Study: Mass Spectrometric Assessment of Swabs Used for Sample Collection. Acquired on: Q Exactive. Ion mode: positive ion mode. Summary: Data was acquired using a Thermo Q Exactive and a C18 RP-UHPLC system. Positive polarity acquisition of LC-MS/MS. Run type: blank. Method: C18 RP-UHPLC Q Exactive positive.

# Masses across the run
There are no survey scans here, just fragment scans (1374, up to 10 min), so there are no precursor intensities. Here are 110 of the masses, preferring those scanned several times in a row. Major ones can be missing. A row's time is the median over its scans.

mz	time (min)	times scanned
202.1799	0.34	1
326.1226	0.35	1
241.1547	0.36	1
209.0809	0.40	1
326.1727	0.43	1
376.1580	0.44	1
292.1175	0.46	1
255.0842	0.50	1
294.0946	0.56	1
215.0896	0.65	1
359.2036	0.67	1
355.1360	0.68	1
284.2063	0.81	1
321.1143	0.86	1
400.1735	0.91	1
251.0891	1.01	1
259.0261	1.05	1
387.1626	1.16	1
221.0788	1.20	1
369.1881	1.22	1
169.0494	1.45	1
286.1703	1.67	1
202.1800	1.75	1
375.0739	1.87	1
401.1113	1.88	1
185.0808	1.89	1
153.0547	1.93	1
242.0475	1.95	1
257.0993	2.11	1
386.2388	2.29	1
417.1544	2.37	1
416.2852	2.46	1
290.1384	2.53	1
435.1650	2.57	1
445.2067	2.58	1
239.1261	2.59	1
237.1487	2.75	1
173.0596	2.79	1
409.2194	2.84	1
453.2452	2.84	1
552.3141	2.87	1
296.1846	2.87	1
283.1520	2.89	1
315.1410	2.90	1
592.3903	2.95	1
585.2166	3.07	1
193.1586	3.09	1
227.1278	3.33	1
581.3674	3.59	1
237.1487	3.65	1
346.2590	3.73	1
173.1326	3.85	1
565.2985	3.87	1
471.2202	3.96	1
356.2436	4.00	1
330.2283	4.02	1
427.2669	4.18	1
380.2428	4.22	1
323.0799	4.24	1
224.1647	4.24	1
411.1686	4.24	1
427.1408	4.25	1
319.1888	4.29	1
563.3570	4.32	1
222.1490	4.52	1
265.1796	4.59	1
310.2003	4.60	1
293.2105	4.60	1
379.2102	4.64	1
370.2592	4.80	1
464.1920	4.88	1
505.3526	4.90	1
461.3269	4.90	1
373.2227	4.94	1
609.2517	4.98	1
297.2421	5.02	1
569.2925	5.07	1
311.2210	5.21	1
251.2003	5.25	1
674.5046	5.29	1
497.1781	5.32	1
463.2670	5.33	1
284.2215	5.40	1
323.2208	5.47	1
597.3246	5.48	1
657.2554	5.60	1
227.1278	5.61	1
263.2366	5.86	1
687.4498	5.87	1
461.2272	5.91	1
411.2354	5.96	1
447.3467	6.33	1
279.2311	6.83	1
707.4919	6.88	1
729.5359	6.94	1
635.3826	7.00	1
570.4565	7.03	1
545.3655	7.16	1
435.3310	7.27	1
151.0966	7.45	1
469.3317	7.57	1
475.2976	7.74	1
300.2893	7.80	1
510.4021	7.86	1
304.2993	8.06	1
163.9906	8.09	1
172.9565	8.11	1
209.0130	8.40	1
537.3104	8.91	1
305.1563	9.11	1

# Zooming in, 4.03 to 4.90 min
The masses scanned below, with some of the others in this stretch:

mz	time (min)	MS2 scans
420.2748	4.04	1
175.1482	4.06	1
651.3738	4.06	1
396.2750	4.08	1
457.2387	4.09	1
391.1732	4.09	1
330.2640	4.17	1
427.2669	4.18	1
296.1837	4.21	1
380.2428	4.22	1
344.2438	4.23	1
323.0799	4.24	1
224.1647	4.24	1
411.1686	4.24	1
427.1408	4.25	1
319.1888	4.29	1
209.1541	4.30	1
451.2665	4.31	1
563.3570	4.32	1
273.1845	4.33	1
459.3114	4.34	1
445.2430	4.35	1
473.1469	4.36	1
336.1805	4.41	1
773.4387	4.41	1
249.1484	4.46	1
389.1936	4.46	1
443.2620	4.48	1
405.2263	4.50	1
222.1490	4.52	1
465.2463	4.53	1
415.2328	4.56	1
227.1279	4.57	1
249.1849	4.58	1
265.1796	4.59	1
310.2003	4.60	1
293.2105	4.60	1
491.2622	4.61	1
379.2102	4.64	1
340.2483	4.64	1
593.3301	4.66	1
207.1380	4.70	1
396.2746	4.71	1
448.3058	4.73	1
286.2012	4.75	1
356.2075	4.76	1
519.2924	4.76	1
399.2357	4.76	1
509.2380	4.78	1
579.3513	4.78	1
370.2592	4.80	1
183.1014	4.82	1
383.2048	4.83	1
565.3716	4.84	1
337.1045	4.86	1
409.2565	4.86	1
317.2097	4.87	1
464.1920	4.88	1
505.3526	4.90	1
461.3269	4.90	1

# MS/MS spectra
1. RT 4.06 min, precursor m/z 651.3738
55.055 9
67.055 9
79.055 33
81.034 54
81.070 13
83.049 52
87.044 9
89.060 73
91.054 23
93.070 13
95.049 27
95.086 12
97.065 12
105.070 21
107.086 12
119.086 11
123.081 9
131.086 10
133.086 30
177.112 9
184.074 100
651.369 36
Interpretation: Candidate ion formulas, none certain: C35H55O11+ 0.72. If C35H55O11+: assigned ions: 177.112 C8H17O4+, 133.086 C6H13O3+, 131.086 C10H11+, 123.081 C8H11O+, 119.086 C9H11+, 107.086 C8H11+, 105.070 C8H9+, 97.065 C6H9O+, 95.086 C7H11+, 95.049 C6H7O+, 93.070 C7H9+, 91.054 C7H7+, 89.060 C4H9O2+, 87.044 C4H7O2+, 83.049 C5H7O+, 81.070 C6H9+, 81.034 C5H5O+, 79.055 C6H7+, 67.055 C5H7+, 55.055 C4H7+.

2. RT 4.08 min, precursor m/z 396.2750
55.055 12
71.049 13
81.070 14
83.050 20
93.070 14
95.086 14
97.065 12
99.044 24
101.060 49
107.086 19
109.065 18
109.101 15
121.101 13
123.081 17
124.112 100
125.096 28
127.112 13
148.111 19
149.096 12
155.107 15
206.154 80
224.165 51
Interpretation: Candidate ion formulas, none certain: C22H38NO5+ 0.77. If C22H38NO5+: fragment formulas: 224.165 C13H22NO2+, 206.154 C13H20NO+, 155.107 C9H15O2+, 149.096 C10H13O+, 127.112 C8H15O+, 125.096 C8H13O+, 123.081 C8H11O+, 121.101 C9H13+, 109.101 C8H13+, 109.065 C7H9O+, 107.086 C8H11+, 101.060 C5H9O2+, 99.044 C5H7O2+, 97.065 C6H9O+, 95.086 C7H11+, 93.070 C7H9+, 83.050 C5H7O+, 81.070 C6H9+, 71.049 C4H7O+, 55.055 C4H7+.

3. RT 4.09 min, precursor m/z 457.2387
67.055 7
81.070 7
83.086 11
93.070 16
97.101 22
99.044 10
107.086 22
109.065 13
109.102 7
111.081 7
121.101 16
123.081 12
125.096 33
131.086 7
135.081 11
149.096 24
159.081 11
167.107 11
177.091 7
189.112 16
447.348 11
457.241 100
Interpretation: Candidate ion formulas, none certain: C18H37N2O11+ 0.70. If C18H37N2O11+: fragment formulas: 189.112 C9H17O4+, 177.091 C11H13O2+, 167.107 C10H15O2+, 159.081 C11H11O+, 149.096 C10H13O+, 135.081 C9H11O+, 131.086 C10H11+, 125.096 C8H13O+, 123.081 C8H11O+, 121.101 C9H13+, 111.081 C7H11O+, 109.102 C8H13+, 109.065 C7H9O+, 107.086 C8H11+, 99.044 C5H7O2+, 97.101 C7H13+, 93.070 C7H9+, 83.086 C6H11+, 81.070 C6H9+, 67.055 C5H7+.

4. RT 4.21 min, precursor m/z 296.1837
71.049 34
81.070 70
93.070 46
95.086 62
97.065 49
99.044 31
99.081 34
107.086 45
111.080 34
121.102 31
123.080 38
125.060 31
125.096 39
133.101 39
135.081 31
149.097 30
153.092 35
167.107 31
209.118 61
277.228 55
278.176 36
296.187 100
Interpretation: Tentative composition C16H26NO4+.
Peak formulas, by exact mass:
- 71.049 = C4H7O+
- 81.070 = C6H9+
- 93.070 = C7H9+
- 95.086 = C7H11+
- 97.065 = C6H9O+
- 99.044 = C5H7O2+
- 99.081 = C6H11O+
- 107.086 = C8H11+
- 111.080 = C7H11O+
- 121.102 = C9H13+
- 123.080 = C8H11O+
- 125.060 = C7H9O2+
- 125.096 = C8H13O+
- 133.101 = C10H13+
- 135.081 = C9H11O+
- 149.097 = C10H13O+
- 153.092 = C9H13O2+
- 167.107 = C10H15O2+
- 209.118 = C12H17O3+ loss of C4H9NO
- 278.176 = C16H24NO3+ loss of H2O
- 296.187 = precursor

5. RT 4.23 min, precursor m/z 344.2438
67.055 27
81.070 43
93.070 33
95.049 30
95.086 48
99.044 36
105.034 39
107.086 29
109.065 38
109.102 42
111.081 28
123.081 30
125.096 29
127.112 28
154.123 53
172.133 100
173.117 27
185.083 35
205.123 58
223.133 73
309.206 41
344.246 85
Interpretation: Candidate ion formulas, none certain: C18H34NO5+ 0.83. The first would be C18H33NO5 as [M+H]+. If C18H34NO5+: fragment formulas: 309.206 C18H29O4+, 173.117 C9H17O3+, 172.133 C9H18NO2+, 154.123 C9H16NO+, 127.112 C8H15O+, 125.096 C8H13O+, 123.081 C8H11O+, 111.081 C7H11O+, 109.102 C8H13+, 109.065 C7H9O+, 107.086 C8H11+, 105.034 C7H5O+, 99.044 C5H7O2+, 95.086 C7H11+, 95.049 C6H7O+, 93.070 C7H9+, 81.070 C6H9+, 67.055 C5H7+.

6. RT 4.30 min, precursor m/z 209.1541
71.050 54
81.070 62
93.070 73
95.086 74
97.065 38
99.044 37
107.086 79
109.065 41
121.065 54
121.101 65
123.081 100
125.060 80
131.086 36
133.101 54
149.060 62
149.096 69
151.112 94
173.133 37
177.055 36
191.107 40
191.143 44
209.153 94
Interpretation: Ion formula C13H21O2+; adduct and structure open.
Peak formulas, by exact mass:
- 71.050 = C4H7O+
- 81.070 = C6H9+
- 93.070 = C7H9+
- 95.086 = C7H11+
- 97.065 = C6H9O+
- 99.044 = C5H7O2+
- 107.086 = C8H11+
- 109.065 = C7H9O+
- 121.065 = C8H9O+ loss of C5H12O
- 121.101 = C9H13+ loss of C4H8O2
- 123.081 = C8H11O+ loss of C5H10O
- 125.060 = C7H9O2+ loss of C6H12
- 131.086 = C10H11+
- 133.101 = C10H13+ loss of C3H8O2
- 149.096 = C10H13O+ loss of C3H8O
- 151.112 = C10H15O+ loss of C3H6O
- 173.133 = C13H17+ loss of 2 H2O
- 191.143 = C13H19O+ loss of H2O
- 209.153 = precursor

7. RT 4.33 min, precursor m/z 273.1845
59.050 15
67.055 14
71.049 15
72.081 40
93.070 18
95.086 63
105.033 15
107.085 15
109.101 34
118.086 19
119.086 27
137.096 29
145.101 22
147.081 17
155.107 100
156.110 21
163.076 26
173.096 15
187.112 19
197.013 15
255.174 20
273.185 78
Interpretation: Ion C18H25O2+, likely [M+H]+ of C18H24O2; structure open.
Peak formulas, by exact mass:
- 59.050 = C3H7O+
- 67.055 = C5H7+
- 71.049 = C4H7O+
- 93.070 = C7H9+
- 95.086 = C7H11+
- 105.033 = C7H5O+
- 107.085 = C8H11+
- 109.101 = C8H13+
- 119.086 = C9H11+
- 137.096 = C9H13O+
- 145.101 = C11H13+
- 147.081 = C10H11O+
- 155.107 = C9H15O2+
- 163.076 = C10H11O2+
- 173.096 = C12H13O+
- 187.112 = C13H15O+ loss of C5H10O
- 255.174 = C18H23O+ loss of H2O
- 273.185 = precursor

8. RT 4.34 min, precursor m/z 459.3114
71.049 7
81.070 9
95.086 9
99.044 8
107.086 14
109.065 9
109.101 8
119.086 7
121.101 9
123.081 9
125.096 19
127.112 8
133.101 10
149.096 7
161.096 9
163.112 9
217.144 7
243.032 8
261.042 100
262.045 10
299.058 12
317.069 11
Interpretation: Fragments with one fitting formula: 163.112 C11H15O+, 149.096 C10H13O+, 133.101 C10H13+, 127.112 C8H15O+, 125.096 C8H13O+, 123.081 C8H11O+, 121.101 C9H13+, 119.086 C9H11+, 109.101 C8H13+, 109.065 C7H9O+, 107.086 C8H11+, 99.044 C5H7O2+, 95.086 C7H11+, 81.070 C6H9+, 71.049 C4H7O+.

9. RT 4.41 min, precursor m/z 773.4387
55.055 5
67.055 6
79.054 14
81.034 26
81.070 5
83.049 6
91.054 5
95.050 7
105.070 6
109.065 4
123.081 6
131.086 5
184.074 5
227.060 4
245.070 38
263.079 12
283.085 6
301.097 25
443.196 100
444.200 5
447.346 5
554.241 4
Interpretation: Fragments with one fitting formula: 131.086 C10H11+, 123.081 C8H11O+, 105.070 C8H9+, 95.050 C6H7O+, 91.054 C7H7+, 83.049 C5H7O+, 81.070 C6H9+, 81.034 C5H5O+, 79.054 C6H7+, 67.055 C5H7+.

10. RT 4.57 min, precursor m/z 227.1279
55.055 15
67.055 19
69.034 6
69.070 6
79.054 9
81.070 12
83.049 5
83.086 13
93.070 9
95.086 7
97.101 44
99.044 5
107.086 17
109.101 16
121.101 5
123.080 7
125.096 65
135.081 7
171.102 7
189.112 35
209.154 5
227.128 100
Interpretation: Ion formula C12H19O4+; adduct and structure open.
Peak formulas, by exact mass:
- 55.055 = C4H7+
- 67.055 = C5H7+
- 69.034 = C4H5O+
- 69.070 = C5H9+
- 79.054 = C6H7+
- 81.070 = C6H9+
- 83.049 = C5H7O+
- 83.086 = C6H11+
- 93.070 = C7H9+
- 95.086 = C7H11+
- 97.101 = C7H13+
- 99.044 = C5H7O2+
- 107.086 = C8H11+
- 109.101 = C8H13+
- 121.101 = C9H13+
- 123.080 = C8H11O+
- 125.096 = C8H13O+
- 135.081 = C9H11O+ loss of C3H8O3
- 171.102 = C9H15O3+ loss of C3H4O
- 189.112 = C9H17O4+ loss of C3H2
- 227.128 = precursor

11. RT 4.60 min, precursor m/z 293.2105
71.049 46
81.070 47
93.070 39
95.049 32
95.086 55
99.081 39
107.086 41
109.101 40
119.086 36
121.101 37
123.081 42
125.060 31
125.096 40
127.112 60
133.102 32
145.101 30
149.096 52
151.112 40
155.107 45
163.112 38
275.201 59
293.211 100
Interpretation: Ion formula C18H29O3+; adduct and structure open. Class: Fatty Acyls.
Peak formulas, by exact mass:
- 71.049 = C4H7O+
- 81.070 = C6H9+
- 93.070 = C7H9+
- 95.049 = C6H7O+
- 95.086 = C7H11+
- 99.081 = C6H11O+
- 107.086 = C8H11+
- 109.101 = C8H13+
- 119.086 = C9H11+
- 121.101 = C9H13+
- 123.081 = C8H11O+
- 125.060 = C7H9O2+
- 125.096 = C8H13O+
- 127.112 = C8H15O+
- 133.102 = C10H13+
- 145.101 = C11H13+
- 149.096 = C10H13O+
- 151.112 = C10H15O+
- 155.107 = C9H15O2+
- 163.112 = C11H15O+
- 275.201 = C18H27O2+ loss of H2O
- 293.211 = precursor

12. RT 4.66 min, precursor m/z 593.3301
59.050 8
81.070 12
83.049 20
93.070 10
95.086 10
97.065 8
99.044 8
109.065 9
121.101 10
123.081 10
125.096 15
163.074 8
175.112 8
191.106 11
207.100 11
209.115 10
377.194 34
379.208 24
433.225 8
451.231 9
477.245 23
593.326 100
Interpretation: Fragments with one fitting formula: 125.096 C8H13O+, 123.081 C8H11O+, 121.101 C9H13+, 109.065 C7H9O+, 99.044 C5H7O2+, 97.065 C6H9O+, 95.086 C7H11+, 93.070 C7H9+, 83.049 C5H7O+, 81.070 C6H9+, 59.050 C3H7O+. Candidate ion formulas, none certain: C30H50NaO10+ 0.09.

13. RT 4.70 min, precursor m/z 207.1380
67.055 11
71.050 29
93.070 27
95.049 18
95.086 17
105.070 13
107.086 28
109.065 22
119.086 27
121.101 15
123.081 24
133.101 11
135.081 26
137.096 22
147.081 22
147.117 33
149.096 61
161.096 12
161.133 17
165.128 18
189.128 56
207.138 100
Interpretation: Ion formula C13H19O2+; adduct and structure open.
Peak formulas, by exact mass:
- 67.055 = C5H7+
- 71.050 = C4H7O+
- 93.070 = C7H9+
- 95.049 = C6H7O+
- 95.086 = C7H11+
- 105.070 = C8H9+
- 107.086 = C8H11+
- 109.065 = C7H9O+ loss of C6H10O
- 119.086 = C9H11+ loss of C4H8O2
- 121.101 = C9H13+ loss of C4H6O2
- 123.081 = C8H11O+ loss of C5H8O
- 133.101 = C10H13+ loss of C3H6O2
- 135.081 = C9H11O+ loss of C4H8O
- 137.096 = C9H13O+ loss of C4H6O
- 147.081 = C10H11O+ loss of C3H8O
- 147.117 = C11H15+ loss of C2H4O2
- 149.096 = C10H13O+ loss of C3H6O
- 161.096 = C11H13O+ loss of C2H6O
- 161.133 = C12H17+ loss of CH2O2
- 165.128 = C11H17O+ loss of C2H2O
- 189.128 = C13H17O+ loss of H2O
- 207.138 = precursor

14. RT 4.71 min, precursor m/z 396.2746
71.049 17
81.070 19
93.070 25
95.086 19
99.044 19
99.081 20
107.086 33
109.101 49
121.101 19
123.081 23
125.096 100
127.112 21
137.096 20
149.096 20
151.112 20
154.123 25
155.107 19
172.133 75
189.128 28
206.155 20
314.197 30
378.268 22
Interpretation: Ion C22H38NO5+, likely [M+H]+ of C22H37NO5; structure open.
Peak formulas, by exact mass:
- 71.049 = C4H7O+
- 81.070 = C6H9+
- 93.070 = C7H9+
- 95.086 = C7H11+
- 99.044 = C5H7O2+
- 99.081 = C6H11O+
- 107.086 = C8H11+
- 109.101 = C8H13+
- 121.101 = C9H13+
- 123.081 = C8H11O+
- 125.096 = C8H13O+
- 127.112 = C8H15O+
- 137.096 = C9H13O+
- 149.096 = C10H13O+
- 151.112 = C10H15O+
- 154.123 = C9H16NO+
- 155.107 = C9H15O2+
- 172.133 = C9H18NO2+
- 189.128 = C13H17O+
- 206.155 = C13H20NO+
- 314.197 = C16H28NO5+ loss of C6H10

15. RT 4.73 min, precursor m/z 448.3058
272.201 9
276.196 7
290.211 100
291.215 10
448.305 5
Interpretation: Ion formula C26H42NO5+; adduct and structure open. This scan alone may not settle the call.
Peak formulas, by exact mass:
- 272.201 = C18H26NO+
- 276.196 = C17H26NO2+
- 290.211 = C18H28NO2+
- 448.305 = precursor

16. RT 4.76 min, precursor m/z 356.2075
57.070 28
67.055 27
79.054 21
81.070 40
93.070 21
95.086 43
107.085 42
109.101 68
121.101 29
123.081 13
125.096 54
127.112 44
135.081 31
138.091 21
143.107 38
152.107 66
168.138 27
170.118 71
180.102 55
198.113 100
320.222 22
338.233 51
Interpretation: Tentative composition C18H30NO6+. This ion alone may not settle the call.
Peak formulas, by exact mass:
- 57.070 = C4H9+
- 67.055 = C5H7+
- 79.054 = C6H7+
- 81.070 = C6H9+
- 93.070 = C7H9+
- 95.086 = C7H11+
- 107.085 = C8H11+
- 109.101 = C8H13+
- 121.101 = C9H13+
- 123.081 = C8H11O+
- 125.096 = C8H13O+
- 127.112 = C8H15O+
- 135.081 = C9H11O+
- 143.107 = C8H15O2+
- 152.107 = C9H14NO+
- 168.138 = C10H18NO+
- 170.118 = C9H16NO2+
- 180.102 = C10H14NO2+
- 198.113 = C10H16NO3+

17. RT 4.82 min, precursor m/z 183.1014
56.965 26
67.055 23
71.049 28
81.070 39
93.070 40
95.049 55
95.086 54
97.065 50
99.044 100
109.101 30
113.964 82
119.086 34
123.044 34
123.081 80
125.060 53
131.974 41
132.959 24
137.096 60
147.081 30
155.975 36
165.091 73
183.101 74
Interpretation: Ion C10H15O3+, likely [M+H]+ of C10H14O3; structure open.
Peak formulas, by exact mass:
- 67.055 = C5H7+
- 71.049 = C4H7O+
- 81.070 = C6H9+
- 93.070 = C7H9+ loss of C3H6O3
- 95.049 = C6H7O+ loss of C4H8O2
- 95.086 = C7H11+ loss of C3H4O3
- 97.065 = C6H9O+ loss of C4H6O2
- 99.044 = C5H7O2+ loss of C5H8O
- 109.101 = C8H13+ loss of C2H2O3
- 119.086 = C9H11+ loss of CH2O2 + H2O
- 123.044 = C7H7O2+ loss of C3H8O
- 123.081 = C8H11O+ loss of C2H4O2
- 125.060 = C7H9O2+ loss of C3H6O
- 137.096 = C9H13O+ loss of CH2O2
- 147.081 = C10H11O+ loss of 2 H2O
- 165.091 = C10H13O2+ loss of H2O
- 183.101 = precursor

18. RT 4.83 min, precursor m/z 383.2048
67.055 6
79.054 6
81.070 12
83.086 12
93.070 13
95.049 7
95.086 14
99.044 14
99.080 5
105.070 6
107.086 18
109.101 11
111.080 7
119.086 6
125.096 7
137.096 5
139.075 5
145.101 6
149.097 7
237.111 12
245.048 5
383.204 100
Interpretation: Tentative composition C18H32NaO7+. The call may need more than this one scan.
Ranked candidates for C18H32O7 [M+Na]+:
- Tributyl citrate, CCCCOC(=O)CC(O)(CC(=O)OCCCC)C(=O)OCCCC, p=0.43
- other, p=0.57
Peak formulas, by exact mass:
- 67.055 = C5H7+
- 79.054 = C6H7+
- 81.070 = C6H9+
- 83.086 = C6H11+
- 93.070 = C7H9+
- 95.049 = C6H7O+
- 95.086 = C7H11+
- 99.044 = C5H7O2+
- 99.080 = C6H11O+
- 105.070 = C8H9+
- 107.086 = C8H11+
- 109.101 = C8H13+
- 111.080 = C7H11O+
- 119.086 = C9H11+
- 125.096 = C8H13O+
- 137.096 = C9H13O+
- 139.075 = C8H11O2+
- 145.101 = C11H13+
- 149.097 = C10H13O+
- 237.111 = C11H18NaO4+
- 383.204 = precursor

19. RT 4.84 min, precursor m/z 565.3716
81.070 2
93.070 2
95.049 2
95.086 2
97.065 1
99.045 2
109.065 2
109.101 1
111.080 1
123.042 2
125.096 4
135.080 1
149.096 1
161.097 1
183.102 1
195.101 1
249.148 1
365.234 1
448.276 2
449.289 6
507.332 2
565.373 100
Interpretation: Fragments with one fitting formula: 125.096 C8H13O+, 109.101 C8H13+, 109.065 C7H9O+, 99.045 C5H7O2+, 97.065 C6H9O+, 95.086 C7H11+, 95.049 C6H7O+, 93.070 C7H9+, 81.070 C6H9+.

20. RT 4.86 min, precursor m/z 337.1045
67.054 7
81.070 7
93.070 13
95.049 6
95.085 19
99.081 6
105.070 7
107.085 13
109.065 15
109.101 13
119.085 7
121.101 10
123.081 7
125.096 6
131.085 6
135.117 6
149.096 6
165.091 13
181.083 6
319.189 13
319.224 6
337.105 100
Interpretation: Tentative composition C18H18NaO5+.
Peak formulas, by exact mass:
- 67.054 = C5H7+
- 81.070 = C6H9+
- 93.070 = C7H9+
- 95.049 = C6H7O+
- 95.085 = C7H11+
- 99.081 = C6H11O+
- 105.070 = C8H9+
- 107.085 = C8H11+
- 109.065 = C7H9O+
- 109.101 = C8H13+
- 119.085 = C9H11+
- 121.101 = C9H13+
- 123.081 = C8H11O+
- 125.096 = C8H13O+
- 131.085 = C10H11+
- 135.117 = C10H15+
- 149.096 = C10H13O+
- 165.091 = C10H13O2+
- 337.105 = precursor

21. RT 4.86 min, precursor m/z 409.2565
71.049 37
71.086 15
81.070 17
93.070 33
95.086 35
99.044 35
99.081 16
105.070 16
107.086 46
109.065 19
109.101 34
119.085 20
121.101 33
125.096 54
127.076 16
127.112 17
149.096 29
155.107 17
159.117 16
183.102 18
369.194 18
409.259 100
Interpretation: Tentative composition C23H37O6+. This ion alone may not settle the call.
Peak formulas, by exact mass:
- 71.049 = C4H7O+
- 71.086 = C5H11+
- 81.070 = C6H9+
- 93.070 = C7H9+
- 95.086 = C7H11+
- 99.044 = C5H7O2+
- 99.081 = C6H11O+
- 105.070 = C8H9+
- 107.086 = C8H11+
- 109.065 = C7H9O+
- 109.101 = C8H13+
- 119.085 = C9H11+
- 121.101 = C9H13+
- 125.096 = C8H13O+
- 127.076 = C7H11O2+
- 127.112 = C8H15O+
- 149.096 = C10H13O+
- 155.107 = C9H15O2+
- 159.117 = C12H15+
- 183.102 = C10H15O3+
- 409.259 = precursor

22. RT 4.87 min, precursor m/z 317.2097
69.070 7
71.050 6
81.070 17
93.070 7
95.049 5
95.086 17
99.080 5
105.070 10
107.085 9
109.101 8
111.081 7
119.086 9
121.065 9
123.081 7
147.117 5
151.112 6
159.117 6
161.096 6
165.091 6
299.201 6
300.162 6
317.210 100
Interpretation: Ion C20H29O3+, likely [M+H]+ of C20H28O3; structure open.
Peak formulas, by exact mass:
- 69.070 = C5H9+
- 71.050 = C4H7O+
- 81.070 = C6H9+
- 93.070 = C7H9+
- 95.049 = C6H7O+
- 95.086 = C7H11+
- 99.080 = C6H11O+
- 105.070 = C8H9+
- 107.085 = C8H11+
- 109.101 = C8H13+
- 111.081 = C7H11O+
- 119.086 = C9H11+
- 121.065 = C8H9O+
- 123.081 = C8H11O+
- 147.117 = C11H15+
- 151.112 = C10H15O+
- 159.117 = C12H15+
- 161.096 = C11H13O+
- 165.091 = C10H13O2+
- 299.201 = C20H27O2+ loss of H2O
- 317.210 = precursor

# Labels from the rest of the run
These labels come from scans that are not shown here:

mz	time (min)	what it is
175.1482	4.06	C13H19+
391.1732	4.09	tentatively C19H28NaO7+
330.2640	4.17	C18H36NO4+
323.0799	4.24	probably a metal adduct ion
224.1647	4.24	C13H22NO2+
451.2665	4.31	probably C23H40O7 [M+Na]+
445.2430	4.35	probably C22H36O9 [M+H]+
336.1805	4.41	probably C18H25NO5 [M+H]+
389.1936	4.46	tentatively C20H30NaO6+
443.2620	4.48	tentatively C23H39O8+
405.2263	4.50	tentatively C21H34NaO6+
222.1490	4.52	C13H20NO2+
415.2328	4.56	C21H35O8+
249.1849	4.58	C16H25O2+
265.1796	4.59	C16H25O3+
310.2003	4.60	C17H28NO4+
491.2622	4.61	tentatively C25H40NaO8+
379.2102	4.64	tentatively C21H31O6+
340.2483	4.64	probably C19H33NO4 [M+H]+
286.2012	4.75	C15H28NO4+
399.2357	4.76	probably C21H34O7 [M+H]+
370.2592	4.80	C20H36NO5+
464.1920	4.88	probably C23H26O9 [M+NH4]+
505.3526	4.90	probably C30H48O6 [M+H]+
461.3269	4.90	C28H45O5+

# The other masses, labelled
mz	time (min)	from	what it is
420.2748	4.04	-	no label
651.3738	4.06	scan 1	no label
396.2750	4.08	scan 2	no label
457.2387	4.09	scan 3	no label
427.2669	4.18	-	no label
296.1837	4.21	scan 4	tentatively C16H26NO4+
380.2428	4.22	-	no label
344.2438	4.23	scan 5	no label
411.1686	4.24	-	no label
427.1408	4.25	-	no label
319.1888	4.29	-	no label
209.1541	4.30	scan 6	C13H21O2+
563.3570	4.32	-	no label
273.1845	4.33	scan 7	probably C18H24O2 [M+H]+
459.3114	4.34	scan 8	no label
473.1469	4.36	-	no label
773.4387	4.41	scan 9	no label
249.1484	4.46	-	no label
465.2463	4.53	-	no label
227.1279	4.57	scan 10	C12H19O4+
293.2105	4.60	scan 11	C18H29O3+
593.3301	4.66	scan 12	no label
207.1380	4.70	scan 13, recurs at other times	C13H19O2+ (perhaps background, or a peak's tail)
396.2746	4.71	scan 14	probably C22H37NO5 [M+H]+
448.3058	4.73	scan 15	probably C26H42NO5+
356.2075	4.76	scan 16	tentatively C18H30NO6+
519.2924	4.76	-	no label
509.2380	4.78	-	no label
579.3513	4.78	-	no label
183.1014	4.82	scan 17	probably C10H14O3 [M+H]+
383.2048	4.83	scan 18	tentatively C18H32NaO7+
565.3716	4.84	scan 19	no label
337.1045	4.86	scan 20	tentatively C18H18NaO5+
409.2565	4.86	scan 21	tentatively C23H37O6+
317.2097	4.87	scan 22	probably C20H28O3 [M+H]+